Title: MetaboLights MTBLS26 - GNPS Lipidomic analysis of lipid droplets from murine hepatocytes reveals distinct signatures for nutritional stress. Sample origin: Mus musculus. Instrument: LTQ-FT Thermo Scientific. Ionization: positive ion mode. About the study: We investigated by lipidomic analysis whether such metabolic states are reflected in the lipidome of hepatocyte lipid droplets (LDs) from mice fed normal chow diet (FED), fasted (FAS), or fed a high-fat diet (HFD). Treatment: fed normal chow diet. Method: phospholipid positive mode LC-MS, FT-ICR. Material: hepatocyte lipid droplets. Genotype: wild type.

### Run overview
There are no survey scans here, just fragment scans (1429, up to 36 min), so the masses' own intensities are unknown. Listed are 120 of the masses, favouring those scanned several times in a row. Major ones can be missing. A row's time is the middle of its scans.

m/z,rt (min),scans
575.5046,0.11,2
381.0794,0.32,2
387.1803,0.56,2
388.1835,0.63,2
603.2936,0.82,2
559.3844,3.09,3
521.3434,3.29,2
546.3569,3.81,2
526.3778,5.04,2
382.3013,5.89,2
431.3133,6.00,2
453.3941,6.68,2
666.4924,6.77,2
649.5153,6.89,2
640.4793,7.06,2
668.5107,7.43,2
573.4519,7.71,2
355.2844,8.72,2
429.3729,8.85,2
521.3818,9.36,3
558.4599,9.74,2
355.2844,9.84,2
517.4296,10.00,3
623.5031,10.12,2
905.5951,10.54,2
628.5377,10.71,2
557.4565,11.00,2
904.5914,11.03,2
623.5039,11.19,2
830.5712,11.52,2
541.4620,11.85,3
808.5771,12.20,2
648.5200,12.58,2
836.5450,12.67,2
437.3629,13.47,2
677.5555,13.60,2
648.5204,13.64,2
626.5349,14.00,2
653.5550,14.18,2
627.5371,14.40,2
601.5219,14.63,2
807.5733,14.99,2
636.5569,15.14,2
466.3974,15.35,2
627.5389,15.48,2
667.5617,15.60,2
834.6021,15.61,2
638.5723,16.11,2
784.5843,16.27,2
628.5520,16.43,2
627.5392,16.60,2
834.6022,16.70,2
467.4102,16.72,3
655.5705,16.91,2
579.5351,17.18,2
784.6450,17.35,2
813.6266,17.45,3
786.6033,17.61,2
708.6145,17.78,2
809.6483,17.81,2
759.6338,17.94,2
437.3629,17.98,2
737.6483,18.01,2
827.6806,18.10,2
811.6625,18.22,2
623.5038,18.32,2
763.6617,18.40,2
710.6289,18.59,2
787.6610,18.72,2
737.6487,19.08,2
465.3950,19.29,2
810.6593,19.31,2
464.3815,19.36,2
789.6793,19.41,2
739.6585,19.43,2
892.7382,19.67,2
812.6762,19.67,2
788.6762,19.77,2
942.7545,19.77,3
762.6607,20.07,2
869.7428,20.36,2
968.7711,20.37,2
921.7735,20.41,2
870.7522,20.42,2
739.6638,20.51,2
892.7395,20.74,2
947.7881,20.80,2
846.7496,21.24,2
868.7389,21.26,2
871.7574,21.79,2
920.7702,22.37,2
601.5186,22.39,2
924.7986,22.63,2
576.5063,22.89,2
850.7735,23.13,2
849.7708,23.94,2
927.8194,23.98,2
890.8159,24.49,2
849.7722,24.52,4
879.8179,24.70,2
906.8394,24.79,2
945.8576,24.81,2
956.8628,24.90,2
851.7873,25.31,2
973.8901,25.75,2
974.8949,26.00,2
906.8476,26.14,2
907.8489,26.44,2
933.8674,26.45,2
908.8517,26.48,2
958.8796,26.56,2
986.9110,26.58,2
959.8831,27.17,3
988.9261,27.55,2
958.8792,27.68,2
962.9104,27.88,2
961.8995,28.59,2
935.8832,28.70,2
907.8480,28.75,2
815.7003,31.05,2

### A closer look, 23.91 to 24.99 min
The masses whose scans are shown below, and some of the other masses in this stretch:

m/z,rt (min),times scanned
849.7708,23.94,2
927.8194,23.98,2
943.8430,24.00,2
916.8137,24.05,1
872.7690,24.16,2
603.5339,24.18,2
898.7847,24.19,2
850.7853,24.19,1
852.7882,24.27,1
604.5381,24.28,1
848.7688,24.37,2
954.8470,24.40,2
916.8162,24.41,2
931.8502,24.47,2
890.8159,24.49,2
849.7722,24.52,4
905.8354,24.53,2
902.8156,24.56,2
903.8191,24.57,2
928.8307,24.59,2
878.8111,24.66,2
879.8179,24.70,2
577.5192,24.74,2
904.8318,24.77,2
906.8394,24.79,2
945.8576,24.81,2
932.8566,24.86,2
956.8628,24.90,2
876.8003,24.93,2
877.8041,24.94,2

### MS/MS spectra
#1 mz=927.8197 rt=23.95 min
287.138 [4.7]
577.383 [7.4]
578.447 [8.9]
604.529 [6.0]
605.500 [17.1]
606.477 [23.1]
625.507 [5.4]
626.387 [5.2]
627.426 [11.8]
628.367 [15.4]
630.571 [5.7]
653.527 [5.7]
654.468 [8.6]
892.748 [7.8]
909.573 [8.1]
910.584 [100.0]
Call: Ion formula probably C59H108NO6+. What was isolated is the M+1 isotope of that ion.

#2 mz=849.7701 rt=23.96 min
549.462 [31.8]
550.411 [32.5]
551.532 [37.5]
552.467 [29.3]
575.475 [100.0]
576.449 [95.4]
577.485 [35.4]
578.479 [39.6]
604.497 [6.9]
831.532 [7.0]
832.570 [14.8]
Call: Ion formula probably C57H101O4+. Some main peaks are unassigned, so the spectrum may be mixed.

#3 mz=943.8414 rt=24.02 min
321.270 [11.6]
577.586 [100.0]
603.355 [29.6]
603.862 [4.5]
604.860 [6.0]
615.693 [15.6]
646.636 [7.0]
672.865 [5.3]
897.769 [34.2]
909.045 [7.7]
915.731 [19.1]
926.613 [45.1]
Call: Ion formula probably C59H111N2O6+. This ion alone may not settle the call.

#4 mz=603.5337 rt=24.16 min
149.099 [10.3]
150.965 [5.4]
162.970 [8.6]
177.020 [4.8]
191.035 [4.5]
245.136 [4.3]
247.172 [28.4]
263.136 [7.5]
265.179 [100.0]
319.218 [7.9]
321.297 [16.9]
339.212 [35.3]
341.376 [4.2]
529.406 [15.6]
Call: Ion formula probably C39H71O4+.

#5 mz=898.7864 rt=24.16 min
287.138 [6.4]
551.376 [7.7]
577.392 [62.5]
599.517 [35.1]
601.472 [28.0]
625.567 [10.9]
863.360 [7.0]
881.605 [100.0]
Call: Ion formula probably C57H104NO6+. Some main peaks are unassigned, so the spectrum may be mixed.

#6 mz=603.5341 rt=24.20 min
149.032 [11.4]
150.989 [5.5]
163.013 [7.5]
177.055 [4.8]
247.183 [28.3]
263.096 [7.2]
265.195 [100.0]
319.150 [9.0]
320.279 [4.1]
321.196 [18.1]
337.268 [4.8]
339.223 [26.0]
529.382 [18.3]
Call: Ion formula probably C39H71O4+.

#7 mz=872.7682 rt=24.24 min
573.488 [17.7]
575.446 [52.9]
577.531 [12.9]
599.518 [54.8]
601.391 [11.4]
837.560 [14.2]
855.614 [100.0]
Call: Ion formula probably C55H102NO6+. Some main peaks are unassigned, so the spectrum may be mixed.

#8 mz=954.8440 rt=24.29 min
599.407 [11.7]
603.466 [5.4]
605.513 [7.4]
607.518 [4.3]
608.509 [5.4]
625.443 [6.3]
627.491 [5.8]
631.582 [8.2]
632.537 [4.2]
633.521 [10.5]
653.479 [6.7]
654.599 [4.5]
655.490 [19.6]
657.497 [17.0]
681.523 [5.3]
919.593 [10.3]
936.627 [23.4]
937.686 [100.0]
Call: Ion formula probably C61H110NO6+. What was isolated is the M+2 isotope of that ion.

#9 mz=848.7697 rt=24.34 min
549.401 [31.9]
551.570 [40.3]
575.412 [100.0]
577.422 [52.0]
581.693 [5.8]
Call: Ion formula probably C53H102NO6+. Some main peaks are unassigned, so the spectrum may be mixed.

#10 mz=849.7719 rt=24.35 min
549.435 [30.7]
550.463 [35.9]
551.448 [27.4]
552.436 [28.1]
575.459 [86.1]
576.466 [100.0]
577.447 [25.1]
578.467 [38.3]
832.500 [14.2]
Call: Ion formula probably C53H102NO6+. What was isolated is the M+1 isotope of that ion.

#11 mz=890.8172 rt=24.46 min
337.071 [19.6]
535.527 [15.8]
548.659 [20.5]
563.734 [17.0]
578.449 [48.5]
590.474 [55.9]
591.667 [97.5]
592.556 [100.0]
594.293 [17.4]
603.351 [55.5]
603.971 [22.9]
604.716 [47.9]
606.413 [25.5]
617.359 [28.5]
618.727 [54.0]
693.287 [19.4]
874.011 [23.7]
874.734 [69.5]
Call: Ion formula probably C56H108NO6+.

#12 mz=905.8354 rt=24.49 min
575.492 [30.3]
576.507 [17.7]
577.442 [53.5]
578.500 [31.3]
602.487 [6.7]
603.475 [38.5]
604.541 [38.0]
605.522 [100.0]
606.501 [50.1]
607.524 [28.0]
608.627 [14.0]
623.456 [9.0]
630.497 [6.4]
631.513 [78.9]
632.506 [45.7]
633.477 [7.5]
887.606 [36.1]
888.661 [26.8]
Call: Ion formula probably C57H110NO6+. What was isolated is the M+1 isotope of that ion.

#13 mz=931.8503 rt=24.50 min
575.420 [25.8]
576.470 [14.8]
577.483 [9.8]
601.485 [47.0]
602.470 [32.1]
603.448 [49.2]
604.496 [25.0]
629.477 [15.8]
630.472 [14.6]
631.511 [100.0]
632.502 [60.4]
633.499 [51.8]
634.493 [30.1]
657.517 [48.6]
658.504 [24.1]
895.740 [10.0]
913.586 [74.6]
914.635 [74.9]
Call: Ion formula probably C59H112NO6+. What was isolated is the M+1 isotope of that ion.

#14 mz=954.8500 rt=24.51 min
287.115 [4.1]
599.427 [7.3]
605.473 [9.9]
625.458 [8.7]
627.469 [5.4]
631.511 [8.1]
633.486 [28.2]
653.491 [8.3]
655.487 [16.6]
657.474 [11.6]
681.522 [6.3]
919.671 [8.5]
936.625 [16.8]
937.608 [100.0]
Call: Ion formula probably C61H112NO6+. Some main peaks are unassigned, so the spectrum may be mixed.

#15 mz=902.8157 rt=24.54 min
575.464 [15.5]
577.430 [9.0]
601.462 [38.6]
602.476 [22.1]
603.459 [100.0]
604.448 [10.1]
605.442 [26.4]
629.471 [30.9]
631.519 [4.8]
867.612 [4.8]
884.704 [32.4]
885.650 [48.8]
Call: Ion formula probably C57H108NO6+. Some main peaks are unassigned, so the spectrum may be mixed.

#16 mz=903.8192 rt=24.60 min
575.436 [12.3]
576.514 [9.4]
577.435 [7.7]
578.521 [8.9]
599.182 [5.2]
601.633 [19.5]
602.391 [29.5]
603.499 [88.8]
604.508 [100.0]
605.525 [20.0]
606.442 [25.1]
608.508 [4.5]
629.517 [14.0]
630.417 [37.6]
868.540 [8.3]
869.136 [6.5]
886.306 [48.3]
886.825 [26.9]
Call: Ion formula probably C57H108NO6+. What was isolated is the M+1 isotope of that ion.

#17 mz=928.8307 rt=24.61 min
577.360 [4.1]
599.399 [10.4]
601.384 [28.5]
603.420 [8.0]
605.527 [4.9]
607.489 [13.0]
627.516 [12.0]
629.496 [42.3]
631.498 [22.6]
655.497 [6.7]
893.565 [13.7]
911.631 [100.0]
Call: Ion formula probably C59H110NO6+. Some main peaks are unassigned, so the spectrum may be mixed.

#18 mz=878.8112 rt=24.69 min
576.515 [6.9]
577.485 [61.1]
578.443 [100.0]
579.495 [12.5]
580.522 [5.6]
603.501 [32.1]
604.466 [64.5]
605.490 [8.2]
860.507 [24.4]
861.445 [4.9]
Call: Ion formula probably C55H106NO6+. What was isolated is the M+2 isotope of that ion.

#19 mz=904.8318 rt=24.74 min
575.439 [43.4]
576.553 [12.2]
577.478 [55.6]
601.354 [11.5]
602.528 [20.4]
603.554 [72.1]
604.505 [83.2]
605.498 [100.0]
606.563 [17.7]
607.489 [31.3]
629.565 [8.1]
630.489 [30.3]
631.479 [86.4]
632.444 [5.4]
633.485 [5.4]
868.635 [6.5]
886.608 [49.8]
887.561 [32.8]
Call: Ion formula probably C57H110NO6+. (p = 0.57)

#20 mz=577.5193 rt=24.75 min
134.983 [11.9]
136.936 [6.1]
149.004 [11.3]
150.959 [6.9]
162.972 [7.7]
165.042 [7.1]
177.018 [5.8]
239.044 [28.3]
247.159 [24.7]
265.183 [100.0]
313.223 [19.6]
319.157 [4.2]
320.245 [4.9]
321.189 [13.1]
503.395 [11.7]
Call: Ion formula probably C37H69O4+. Some main peaks are unassigned, so the spectrum may be mixed.

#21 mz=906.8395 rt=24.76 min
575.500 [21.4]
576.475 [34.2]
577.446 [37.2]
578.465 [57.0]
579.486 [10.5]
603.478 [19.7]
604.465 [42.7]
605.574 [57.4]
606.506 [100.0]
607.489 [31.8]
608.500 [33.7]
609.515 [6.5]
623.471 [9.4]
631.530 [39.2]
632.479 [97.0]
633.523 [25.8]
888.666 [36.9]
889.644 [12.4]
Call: Ion formula probably C57H112NO6+. This scan alone may not settle the call. Some main peaks are unassigned, so the spectrum may be mixed.

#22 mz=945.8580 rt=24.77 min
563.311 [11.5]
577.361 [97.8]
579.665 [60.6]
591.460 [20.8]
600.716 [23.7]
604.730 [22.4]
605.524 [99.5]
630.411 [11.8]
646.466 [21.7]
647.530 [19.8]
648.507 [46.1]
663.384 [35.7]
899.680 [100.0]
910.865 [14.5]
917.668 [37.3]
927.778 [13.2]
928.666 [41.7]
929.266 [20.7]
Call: Ion formula probably C59H113N2O6+. This ion alone may not settle the call. Some main peaks are unassigned, so the spectrum may be mixed.

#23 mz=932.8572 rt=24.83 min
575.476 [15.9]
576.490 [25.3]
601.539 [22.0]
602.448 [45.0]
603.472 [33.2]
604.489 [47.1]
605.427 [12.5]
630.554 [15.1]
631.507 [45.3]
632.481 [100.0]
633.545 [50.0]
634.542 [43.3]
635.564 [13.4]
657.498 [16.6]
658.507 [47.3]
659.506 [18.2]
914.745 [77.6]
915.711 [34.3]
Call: Ion formula probably C59H114NO6+. This scan alone may not settle the call. Some main peaks are unassigned, so the spectrum may be mixed.

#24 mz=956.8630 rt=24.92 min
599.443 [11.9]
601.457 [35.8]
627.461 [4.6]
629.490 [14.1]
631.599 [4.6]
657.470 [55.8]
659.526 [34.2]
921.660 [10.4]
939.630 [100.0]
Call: Ion formula probably C61H114NO6+. Some main peaks are unassigned, so the spectrum may be mixed.

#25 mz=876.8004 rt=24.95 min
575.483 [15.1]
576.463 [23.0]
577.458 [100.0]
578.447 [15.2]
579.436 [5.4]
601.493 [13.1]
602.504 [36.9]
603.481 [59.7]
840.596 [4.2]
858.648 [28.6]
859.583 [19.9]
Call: Ion formula probably C55H106NO6+. Some main peaks are unassigned, so the spectrum may be mixed.

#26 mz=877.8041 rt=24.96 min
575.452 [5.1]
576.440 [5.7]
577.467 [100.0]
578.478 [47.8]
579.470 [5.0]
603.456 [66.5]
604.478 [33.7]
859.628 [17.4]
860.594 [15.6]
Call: Ion formula probably C55H106NO6+. What was isolated is the M+1 isotope of that ion. (p = 0.73)

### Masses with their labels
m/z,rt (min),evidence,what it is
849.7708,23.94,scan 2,tentatively C57H101O4+ (the spectrum may be mixed)
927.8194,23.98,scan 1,perhaps an isotope peak of C59H108NO6+
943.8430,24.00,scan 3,tentatively C59H111N2O6+
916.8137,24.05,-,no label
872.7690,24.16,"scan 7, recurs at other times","tentatively C55H102NO6+ (the spectrum may be mixed) (perhaps background, or a peak's tail)"
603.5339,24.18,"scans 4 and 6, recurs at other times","tentatively C39H71O4+ (perhaps background, or a peak's tail)"
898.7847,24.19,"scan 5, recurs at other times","tentatively C57H104NO6+ (the spectrum may be mixed) (perhaps background, or a peak's tail)"
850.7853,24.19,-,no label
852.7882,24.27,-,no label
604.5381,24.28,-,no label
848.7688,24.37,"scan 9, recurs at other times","tentatively C53H102NO6+ (the spectrum may be mixed) (perhaps background, or a peak's tail)"
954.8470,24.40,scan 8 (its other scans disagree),perhaps an isotope peak of C61H110NO6+
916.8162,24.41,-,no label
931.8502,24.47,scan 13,perhaps an isotope peak of C59H112NO6+
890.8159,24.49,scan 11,tentatively C56H108NO6+
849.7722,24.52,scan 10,perhaps an isotope peak of C53H102NO6+
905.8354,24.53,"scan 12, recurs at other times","perhaps an isotope peak of C57H110NO6+ (perhaps background, or a peak's tail)"
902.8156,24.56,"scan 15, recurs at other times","tentatively C57H108NO6+ (the spectrum may be mixed) (perhaps background, or a peak's tail)"
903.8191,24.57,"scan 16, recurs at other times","perhaps an isotope peak of C57H108NO6+ (perhaps background, or a peak's tail)"
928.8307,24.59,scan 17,tentatively C59H110NO6+ (the spectrum may be mixed)
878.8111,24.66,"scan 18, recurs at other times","perhaps an isotope peak of C55H106NO6+ (perhaps background, or a peak's tail)"
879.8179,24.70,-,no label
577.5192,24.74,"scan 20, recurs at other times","tentatively C37H69O4+ (the spectrum may be mixed) (perhaps background, or a peak's tail)"
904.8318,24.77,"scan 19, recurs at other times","tentatively C57H110NO6+ (perhaps background, or a peak's tail)"
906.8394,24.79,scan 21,tentatively C57H112NO6+ (the spectrum may be mixed)
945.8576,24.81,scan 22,tentatively C59H113N2O6+ (the spectrum may be mixed)
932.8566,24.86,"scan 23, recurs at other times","tentatively C59H114NO6+ (the spectrum may be mixed) (perhaps background, or a peak's tail)"
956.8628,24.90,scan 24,tentatively C61H114NO6+ (the spectrum may be mixed)
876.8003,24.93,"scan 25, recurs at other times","tentatively C55H106NO6+ (the spectrum may be mixed) (perhaps background, or a peak's tail)"
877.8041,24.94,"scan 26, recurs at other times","perhaps an isotope peak of C55H106NO6+ (perhaps background, or a peak's tail)"